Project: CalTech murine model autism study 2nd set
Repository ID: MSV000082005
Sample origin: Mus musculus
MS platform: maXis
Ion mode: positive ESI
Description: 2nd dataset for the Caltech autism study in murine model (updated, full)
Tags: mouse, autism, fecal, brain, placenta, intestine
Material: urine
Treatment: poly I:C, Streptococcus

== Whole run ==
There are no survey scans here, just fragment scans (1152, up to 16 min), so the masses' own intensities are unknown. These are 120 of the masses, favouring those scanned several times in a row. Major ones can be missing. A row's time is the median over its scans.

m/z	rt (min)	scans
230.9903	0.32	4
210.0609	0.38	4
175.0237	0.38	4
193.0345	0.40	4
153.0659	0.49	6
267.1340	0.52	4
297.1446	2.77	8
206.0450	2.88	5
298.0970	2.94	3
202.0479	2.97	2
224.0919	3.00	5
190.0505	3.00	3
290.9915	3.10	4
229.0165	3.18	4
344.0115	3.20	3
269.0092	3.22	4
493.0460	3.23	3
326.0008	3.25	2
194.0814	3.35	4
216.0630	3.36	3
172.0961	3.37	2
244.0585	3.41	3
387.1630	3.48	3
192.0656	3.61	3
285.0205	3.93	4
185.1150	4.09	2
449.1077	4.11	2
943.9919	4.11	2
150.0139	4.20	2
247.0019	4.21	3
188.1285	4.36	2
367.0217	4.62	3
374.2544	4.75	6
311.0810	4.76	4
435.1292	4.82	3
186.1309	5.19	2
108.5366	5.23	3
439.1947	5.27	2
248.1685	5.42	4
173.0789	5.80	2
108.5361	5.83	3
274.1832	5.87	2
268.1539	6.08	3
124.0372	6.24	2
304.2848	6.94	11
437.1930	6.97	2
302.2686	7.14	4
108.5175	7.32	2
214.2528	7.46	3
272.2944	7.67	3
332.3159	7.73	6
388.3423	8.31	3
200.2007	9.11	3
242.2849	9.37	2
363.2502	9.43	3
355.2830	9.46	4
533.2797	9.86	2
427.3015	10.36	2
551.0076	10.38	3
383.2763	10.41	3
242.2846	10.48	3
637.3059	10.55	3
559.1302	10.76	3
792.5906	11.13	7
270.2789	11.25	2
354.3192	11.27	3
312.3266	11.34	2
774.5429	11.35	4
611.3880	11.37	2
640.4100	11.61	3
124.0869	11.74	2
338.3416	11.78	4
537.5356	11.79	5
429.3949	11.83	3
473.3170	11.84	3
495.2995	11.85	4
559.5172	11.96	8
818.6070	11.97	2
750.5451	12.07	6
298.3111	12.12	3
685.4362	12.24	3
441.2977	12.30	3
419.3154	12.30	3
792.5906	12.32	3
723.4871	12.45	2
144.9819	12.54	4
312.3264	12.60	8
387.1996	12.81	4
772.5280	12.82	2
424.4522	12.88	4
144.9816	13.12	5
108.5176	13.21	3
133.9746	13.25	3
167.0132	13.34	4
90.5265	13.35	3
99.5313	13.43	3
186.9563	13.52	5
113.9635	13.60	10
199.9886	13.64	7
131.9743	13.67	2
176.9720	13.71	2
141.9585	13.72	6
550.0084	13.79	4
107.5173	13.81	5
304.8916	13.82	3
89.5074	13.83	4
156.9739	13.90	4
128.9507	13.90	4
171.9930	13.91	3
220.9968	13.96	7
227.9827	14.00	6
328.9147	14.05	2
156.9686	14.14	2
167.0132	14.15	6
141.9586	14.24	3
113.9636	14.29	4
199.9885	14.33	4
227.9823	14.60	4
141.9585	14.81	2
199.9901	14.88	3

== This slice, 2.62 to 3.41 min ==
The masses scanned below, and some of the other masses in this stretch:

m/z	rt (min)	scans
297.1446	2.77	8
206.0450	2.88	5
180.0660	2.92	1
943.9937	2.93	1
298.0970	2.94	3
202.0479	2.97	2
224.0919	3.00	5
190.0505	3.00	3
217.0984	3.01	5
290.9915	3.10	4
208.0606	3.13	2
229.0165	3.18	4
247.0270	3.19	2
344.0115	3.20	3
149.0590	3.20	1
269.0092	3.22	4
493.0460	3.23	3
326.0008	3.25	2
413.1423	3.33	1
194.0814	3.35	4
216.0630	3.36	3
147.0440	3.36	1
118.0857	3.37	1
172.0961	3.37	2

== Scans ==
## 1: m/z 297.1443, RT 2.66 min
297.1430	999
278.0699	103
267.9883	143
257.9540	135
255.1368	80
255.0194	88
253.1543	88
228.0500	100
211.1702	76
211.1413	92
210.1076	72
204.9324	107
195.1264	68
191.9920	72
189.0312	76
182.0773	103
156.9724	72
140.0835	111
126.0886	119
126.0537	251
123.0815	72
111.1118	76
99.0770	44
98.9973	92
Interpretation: Composition C14H21N2O5+; not identified further. This scan alone may not settle the call.

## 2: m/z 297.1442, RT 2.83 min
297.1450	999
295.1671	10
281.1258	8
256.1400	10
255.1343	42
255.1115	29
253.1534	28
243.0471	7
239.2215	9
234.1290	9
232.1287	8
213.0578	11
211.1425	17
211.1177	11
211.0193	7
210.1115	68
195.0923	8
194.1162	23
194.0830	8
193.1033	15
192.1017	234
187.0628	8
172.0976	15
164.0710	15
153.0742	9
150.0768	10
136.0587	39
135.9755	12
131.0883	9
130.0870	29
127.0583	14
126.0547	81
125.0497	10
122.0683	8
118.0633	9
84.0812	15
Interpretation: Likely formula C14H20N2O5 ([M+H]+, ion C14H21N2O5+). Confidence 0.92. Class: Carboxylic acids and derivatives.
Ranked candidates for C14H20N2O5 [M+H]+: 0.13 CC(=O)NC(CCCCn1cc(O)c(=O)cc1C)C(=O)O (in silico); 0.04 CC(=O)NC(CCCCn1ccc(=O)c(O)c1C)C(=O)O (in silico); 0.03 CC(=O)NC(CCCCn1c(C)cc(O)cc1=O)C(=O)O (in silico); 0.80 something else
Annotated peaks: 84.0812: C5H10N+; 126.0547: C6H8NO2+ (C8H13NO3 lost); 130.0870: C6H12NO2+ (C8H9NO3 lost); 150.0768: C5H12NO4+ (C9H9NO lost); 164.0710: C9H10NO2+ (C5H11NO3 lost); 172.0976: C8H14NO3+ (C6H7NO2 lost); 192.1017: C11H14NO2+ (C3H7NO3 lost); 210.1115: C11H16NO3+ (C3H5NO2 lost); 253.1534: C13H21N2O3+ (CO2 lost); 255.1115: C12H17NO5+•; 255.1343: C12H19N2O4+ (C2H2O lost); 297.1450: precursor

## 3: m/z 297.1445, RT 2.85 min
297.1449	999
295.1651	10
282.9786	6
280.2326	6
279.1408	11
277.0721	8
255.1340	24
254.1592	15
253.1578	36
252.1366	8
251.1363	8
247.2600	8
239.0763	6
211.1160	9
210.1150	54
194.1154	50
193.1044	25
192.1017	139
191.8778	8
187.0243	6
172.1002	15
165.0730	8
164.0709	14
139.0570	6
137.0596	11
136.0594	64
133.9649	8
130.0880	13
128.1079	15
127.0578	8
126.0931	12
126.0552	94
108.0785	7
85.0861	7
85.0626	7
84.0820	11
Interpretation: Likely formula C14H20N2O5 ([M+H]+, ion C14H21N2O5+). Confidence 0.93. Class: Carboxylic acids and derivatives.
Ranked candidates for C14H20N2O5 [M+H]+: 0.13 CC(=O)NC(CCCCn1cc(O)c(=O)cc1C)C(=O)O (in silico); 0.04 CC(=O)NC(CCCCn1ccc(=O)c(O)c1C)C(=O)O (in silico); 0.03 CC(=O)NC(CCCCn1c(C)cc(O)cc1=O)C(=O)O (in silico); 0.80 something else
Annotated peaks: 84.0820: C5H10N+; 126.0552: C6H8NO2+ (C8H13NO3 lost); 128.1079: C7H14NO+ (C7H7NO4 lost); 137.0596: C8H9O2+ (C6H12N2O3 lost); 164.0709: C9H10NO2+ (C5H11NO3 lost); 172.1002: C11H12N2+•; 192.1017: C11H14NO2+ (C3H7NO3 lost); 255.1340: C12H19N2O4+ (C2H2O lost); 297.1449: precursor

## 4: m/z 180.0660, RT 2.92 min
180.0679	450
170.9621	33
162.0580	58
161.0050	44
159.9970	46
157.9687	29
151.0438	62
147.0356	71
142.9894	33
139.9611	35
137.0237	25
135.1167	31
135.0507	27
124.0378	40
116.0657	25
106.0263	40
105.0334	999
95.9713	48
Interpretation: Composition C9H10NO3+; not identified further. Confidence 0.91.
Annotated peaks: 105.0334: C7H5O+ (C2H5NO2 lost); 180.0679: precursor

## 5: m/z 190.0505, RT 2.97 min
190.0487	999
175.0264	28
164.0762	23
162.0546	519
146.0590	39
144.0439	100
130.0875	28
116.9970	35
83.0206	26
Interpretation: Likely formula C10H7NO3 ([M+H]+, ion C10H8NO3+). Confidence 0.96. Class: Quinolines and derivatives.
Annotated peaks: 144.0439: C9H6NO+ (CH2O2 lost); 162.0546: C9H8NO2+ (CO lost); 190.0487: precursor

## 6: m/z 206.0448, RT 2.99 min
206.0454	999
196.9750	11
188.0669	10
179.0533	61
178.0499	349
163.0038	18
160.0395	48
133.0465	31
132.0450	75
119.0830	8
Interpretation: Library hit: xanthurenic acid; C10H7NO4; [M+H]+; O=C(O)c1cc(=O)c2cccc(O)c2[nH]1. Isomers are not excluded. Class: Quinolines and derivatives.
Annotated peaks: 132.0450: C8H6NO+ (C2H2O3 lost); 160.0395: C9H6NO2+ (CH2O2 lost); 178.0499: C9H8NO3+ (CO lost); 206.0454: precursor

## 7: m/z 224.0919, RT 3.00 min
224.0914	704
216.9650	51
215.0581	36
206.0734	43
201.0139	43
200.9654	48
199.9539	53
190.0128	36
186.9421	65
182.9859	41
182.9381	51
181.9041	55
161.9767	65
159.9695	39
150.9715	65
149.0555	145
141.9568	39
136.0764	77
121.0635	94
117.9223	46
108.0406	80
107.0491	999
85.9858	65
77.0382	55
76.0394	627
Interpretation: Likely formula C11H13NO4 ([M+H]+, ion C11H14NO4+). Confidence 0.98.
Ranked candidates for C11H13NO4 [M+H]+: 0.46 2-[3-(4-hydroxyphenyl)propanoylamino]acetic acid, O=C(O)CNC(=O)CCc1ccc(O)cc1; 0.54 something else
Annotated peaks: 76.0394: C2H6NO2+ (C9H8O2 lost); 77.0382: C6H5+ (C5H9NO4 lost); 107.0491: C7H7O+ (C4H7NO3 lost); 136.0764: C8H10NO+ (C3H4O3 lost); 224.0914: precursor

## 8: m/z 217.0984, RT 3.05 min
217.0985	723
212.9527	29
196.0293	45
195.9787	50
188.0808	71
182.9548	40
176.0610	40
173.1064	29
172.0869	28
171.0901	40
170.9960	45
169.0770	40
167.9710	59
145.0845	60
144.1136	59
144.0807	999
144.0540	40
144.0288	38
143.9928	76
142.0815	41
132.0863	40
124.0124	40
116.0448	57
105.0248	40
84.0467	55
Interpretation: Likely formula C12H12N2O2 ([M+H]+, ion C12H13N2O2+). Confidence 0.81.
Annotated peaks: 144.0807: C10H10N+ (C2H3NO2 lost); 217.0985: precursor

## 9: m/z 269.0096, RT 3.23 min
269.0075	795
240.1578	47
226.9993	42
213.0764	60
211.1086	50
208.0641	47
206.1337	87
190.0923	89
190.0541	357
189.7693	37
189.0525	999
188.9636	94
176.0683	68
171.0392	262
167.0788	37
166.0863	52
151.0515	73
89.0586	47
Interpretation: [M+Na]+ of C9H10O6S, probably 3-(3-Hydroxyphenyl)propionic acid sulfate, O=C(O)CCc1cccc(OS(=O)(=O)O)c1. Another ion of the same compound would help confirm this. Confidence 0.70.
Annotated peaks: 189.0525: C9H10NaO3+ (SO3 lost); 226.9993: C7H8NaO5S+ (C2H2O lost); 269.0075: precursor

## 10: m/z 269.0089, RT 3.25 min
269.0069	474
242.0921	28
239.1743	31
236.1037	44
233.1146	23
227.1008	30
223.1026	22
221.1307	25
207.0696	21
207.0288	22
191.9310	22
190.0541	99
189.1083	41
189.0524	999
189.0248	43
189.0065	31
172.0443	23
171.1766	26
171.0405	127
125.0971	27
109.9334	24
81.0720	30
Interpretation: [M+Na]+ of C9H10O6S, probably 3-(3-Hydroxyphenyl)propionic acid sulfate, O=C(O)CCc1cccc(OS(=O)(=O)O)c1. Another ion of the same compound would help confirm this. Confidence 0.70.
Annotated peaks: 189.0524: C9H10NaO3+ (SO3 lost); 269.0069: precursor

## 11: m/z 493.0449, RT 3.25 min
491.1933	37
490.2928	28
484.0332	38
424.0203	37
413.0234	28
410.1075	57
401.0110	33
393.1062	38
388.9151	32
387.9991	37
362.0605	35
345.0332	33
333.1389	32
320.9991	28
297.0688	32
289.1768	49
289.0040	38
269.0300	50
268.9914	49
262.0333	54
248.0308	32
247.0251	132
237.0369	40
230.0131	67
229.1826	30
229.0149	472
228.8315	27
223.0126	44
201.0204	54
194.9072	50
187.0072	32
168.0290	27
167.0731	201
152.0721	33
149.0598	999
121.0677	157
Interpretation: Tentative composition C18H21O12S2+. Confidence 0.81.
Annotated peaks: 121.0677: C5H13OS+; 149.0598: C9H9O2+; 167.0731: C6H15O3S+; 201.0204: C8H9O4S+; 237.0369: C15H9OS+

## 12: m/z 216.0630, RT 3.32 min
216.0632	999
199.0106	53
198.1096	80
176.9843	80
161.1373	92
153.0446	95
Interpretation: Tentative composition C10H11NNaO3+. Another ion of the same compound would help confirm this.

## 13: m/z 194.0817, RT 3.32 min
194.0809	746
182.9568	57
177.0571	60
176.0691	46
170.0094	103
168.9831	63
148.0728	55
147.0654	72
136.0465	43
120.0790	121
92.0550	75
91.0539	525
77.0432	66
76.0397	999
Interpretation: Phenylacetylglycine, C10H11NO3, [M+H]+, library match (level 2). SMILES O=C(O)CNC(=O)Cc1ccccc1 Isomers are not excluded. Compound class: Organic acids and derivatives / Carboxylic acids and derivatives.
Annotated peaks: 76.0397: C2H6NO2+ (C8H6O lost); 91.0539: C7H7+ benzyl/tropylium; 194.0809: precursor

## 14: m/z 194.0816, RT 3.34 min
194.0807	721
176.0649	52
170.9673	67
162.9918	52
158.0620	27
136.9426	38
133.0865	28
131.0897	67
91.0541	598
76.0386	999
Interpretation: Tentatively Phenylacetylglycine, O=C(O)CNC(=O)Cc1ccccc1 (C10H11NO3, [M+H]+). This scan alone may not settle the call. Confidence 0.66.
Ranked candidates for C10H11NO3 [M+H]+: 0.66 Phenylacetylglycine, O=C(O)CNC(=O)Cc1ccccc1; 0.34 something else
Annotated peaks: 76.0386: C2H6NO2+ (C8H6O lost); 91.0541: C7H7+ (C3H5NO3 lost); 194.0807: precursor

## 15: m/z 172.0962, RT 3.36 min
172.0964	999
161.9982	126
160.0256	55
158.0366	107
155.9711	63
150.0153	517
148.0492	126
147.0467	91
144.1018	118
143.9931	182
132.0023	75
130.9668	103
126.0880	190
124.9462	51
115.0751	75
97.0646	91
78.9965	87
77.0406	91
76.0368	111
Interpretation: Tentative composition C8H14NO3+. This scan alone may not settle the call.

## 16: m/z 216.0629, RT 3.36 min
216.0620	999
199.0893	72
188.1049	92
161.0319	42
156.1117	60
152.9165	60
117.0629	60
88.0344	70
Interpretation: Comes out with scan 13, and the two masses fit one molecule, C10H11NO3, as [M+H]+ there and [M+Na]+ here. So this ion is probably C10H11NNaO3+.

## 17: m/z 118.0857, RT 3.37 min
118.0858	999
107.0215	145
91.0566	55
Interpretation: Tentative composition C5H12NO2+. This scan alone may not settle the call.

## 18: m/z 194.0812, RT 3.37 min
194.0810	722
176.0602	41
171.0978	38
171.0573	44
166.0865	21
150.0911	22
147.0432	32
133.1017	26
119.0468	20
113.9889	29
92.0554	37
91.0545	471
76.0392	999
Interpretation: Tentatively Phenylacetylglycine, O=C(O)CNC(=O)Cc1ccccc1 (C10H11NO3, [M+H]+). This scan alone may not settle the call. Confidence 0.58.
Ranked candidates for C10H11NO3 [M+H]+: 0.58 Phenylacetylglycine, O=C(O)CNC(=O)Cc1ccccc1; 0.42 something else
Annotated peaks: 76.0392: C2H6NO2+ (C8H6O lost); 91.0545: C7H7+ (C3H5NO3 lost); 194.0810: precursor

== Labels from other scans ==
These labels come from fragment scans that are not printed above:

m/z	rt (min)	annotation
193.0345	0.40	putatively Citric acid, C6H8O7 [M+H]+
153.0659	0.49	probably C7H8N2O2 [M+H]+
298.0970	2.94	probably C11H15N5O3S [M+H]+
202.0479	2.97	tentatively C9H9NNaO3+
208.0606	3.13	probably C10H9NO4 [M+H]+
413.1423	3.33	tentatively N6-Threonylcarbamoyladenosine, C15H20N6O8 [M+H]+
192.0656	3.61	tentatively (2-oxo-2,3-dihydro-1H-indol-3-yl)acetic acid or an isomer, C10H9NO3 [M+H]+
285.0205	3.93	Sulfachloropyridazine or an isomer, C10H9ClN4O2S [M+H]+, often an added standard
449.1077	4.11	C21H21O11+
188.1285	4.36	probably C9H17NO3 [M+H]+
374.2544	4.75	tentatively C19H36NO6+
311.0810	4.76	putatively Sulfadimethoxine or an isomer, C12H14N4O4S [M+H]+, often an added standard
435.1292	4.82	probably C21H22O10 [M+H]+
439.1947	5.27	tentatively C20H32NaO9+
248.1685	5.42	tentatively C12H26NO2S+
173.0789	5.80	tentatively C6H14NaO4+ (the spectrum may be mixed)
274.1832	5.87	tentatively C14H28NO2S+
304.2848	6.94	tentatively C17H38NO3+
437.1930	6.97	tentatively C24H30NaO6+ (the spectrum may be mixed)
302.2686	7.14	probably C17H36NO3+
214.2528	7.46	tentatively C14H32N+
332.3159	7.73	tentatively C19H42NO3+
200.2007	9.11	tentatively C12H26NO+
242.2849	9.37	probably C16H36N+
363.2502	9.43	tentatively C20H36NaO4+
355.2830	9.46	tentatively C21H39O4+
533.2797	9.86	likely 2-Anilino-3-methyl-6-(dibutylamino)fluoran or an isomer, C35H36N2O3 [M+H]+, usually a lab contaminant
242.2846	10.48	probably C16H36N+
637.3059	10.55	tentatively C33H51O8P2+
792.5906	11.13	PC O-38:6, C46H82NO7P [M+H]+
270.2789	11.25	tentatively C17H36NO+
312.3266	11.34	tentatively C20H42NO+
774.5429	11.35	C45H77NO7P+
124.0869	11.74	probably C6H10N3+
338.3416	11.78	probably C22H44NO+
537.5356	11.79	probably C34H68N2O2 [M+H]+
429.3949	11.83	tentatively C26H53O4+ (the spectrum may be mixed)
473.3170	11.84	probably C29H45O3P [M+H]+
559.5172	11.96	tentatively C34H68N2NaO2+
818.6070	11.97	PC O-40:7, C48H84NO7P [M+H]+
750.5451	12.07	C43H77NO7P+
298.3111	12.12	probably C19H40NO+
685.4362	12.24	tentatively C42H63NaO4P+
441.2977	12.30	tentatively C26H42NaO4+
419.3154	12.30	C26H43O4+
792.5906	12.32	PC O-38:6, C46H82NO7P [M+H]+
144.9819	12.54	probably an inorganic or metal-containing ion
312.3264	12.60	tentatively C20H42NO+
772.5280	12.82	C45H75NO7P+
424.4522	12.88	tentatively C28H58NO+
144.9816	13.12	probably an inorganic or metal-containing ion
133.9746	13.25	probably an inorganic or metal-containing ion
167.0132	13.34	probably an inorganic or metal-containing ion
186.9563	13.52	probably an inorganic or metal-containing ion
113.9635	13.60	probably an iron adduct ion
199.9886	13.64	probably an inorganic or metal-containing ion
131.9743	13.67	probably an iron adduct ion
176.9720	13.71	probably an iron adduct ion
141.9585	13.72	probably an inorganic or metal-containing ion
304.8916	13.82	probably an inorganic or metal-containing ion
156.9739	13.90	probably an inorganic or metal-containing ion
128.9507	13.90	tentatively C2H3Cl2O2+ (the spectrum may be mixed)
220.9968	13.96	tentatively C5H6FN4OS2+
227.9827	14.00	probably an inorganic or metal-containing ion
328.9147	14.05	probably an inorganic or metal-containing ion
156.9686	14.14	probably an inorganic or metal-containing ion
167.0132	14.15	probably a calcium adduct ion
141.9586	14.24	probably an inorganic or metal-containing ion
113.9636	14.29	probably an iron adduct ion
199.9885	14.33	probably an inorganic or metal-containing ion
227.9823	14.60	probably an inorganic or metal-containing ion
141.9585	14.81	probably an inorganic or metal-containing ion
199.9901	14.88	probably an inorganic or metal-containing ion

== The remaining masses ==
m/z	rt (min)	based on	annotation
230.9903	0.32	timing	probably [M+K]+ of the molecule that gives 193.0345 (putatively Citric acid)
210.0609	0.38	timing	probably [M+NH4]+ of the molecule that gives 193.0345 (putatively Citric acid)
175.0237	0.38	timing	probably [M+H-H2O]+ of the molecule that gives 193.0345 (putatively Citric acid)
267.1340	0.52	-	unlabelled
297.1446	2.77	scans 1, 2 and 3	probably C14H20N2O5 [M+H]+
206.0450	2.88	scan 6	putatively xanthurenic acid, C10H7NO4 [M+H]+
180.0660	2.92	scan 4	C9H10NO3+
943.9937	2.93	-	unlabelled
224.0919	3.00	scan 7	probably C11H13NO4 [M+H]+
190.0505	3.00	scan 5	probably C10H7NO3 [M+H]+
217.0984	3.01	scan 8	probably C12H12N2O2 [M+H]+
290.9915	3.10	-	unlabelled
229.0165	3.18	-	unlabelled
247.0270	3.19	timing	probably [M+H]+ of the molecule that gives 269.0092 (likely 3-(3-Hydroxyphenyl)propionic acid sulfate)
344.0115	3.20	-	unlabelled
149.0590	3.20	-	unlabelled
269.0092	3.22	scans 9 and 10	likely 3-(3-Hydroxyphenyl)propionic acid sulfate, C9H10O6S [M+Na]+
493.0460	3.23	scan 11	tentatively C18H21O12S2+
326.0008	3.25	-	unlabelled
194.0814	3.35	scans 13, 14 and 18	putatively Phenylacetylglycine, C10H11NO3 [M+H]+
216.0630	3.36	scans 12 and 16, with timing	probably [M+Na]+ of the molecule that gives 194.0814 (putatively Phenylacetylglycine)
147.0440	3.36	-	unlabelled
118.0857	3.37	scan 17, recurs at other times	tentatively C5H12NO2+ (perhaps background, or a peak's tail)
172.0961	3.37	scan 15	tentatively C8H14NO3+
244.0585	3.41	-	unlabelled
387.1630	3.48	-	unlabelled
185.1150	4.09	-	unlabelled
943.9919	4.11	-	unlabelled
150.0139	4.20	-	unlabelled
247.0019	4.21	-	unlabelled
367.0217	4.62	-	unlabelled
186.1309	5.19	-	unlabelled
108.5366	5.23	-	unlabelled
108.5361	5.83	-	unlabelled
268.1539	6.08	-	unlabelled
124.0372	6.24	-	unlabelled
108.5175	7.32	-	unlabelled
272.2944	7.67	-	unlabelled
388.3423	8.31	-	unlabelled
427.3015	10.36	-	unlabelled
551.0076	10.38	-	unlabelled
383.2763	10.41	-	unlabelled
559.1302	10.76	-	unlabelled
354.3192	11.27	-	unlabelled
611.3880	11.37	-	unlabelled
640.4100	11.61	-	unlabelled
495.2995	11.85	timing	probably [M+Na]+ of the molecule that gives 473.3170 (C29H45O3P)
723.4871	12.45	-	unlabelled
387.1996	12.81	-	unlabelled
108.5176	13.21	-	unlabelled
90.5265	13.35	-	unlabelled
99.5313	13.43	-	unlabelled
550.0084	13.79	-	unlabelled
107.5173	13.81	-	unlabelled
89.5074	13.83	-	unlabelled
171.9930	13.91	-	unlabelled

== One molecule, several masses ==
- At 0.40 min, 4 masses probably come from one molecule, putatively Citric acid (C6H8O7): 193.0345 [M+H]+, 210.0609 [M+NH4]+, 230.9903 [M+K]+ and 175.0237 [M+H-H2O]+.
- At 3.22 min, 2 masses probably come from one molecule, likely 3-(3-Hydroxyphenyl)propionic acid sulfate (C9H10O6S): 269.0092 [M+Na]+ and 247.0270 [M+H]+.
- At 3.35 min, 2 masses probably come from one molecule, putatively Phenylacetylglycine (C10H11NO3): 194.0814 [M+H]+ and 216.0630 [M+Na]+.
- At 11.84 min, 2 masses probably come from one molecule, C29H45O3P: 473.3170 [M+H]+ and 495.2995 [M+Na]+.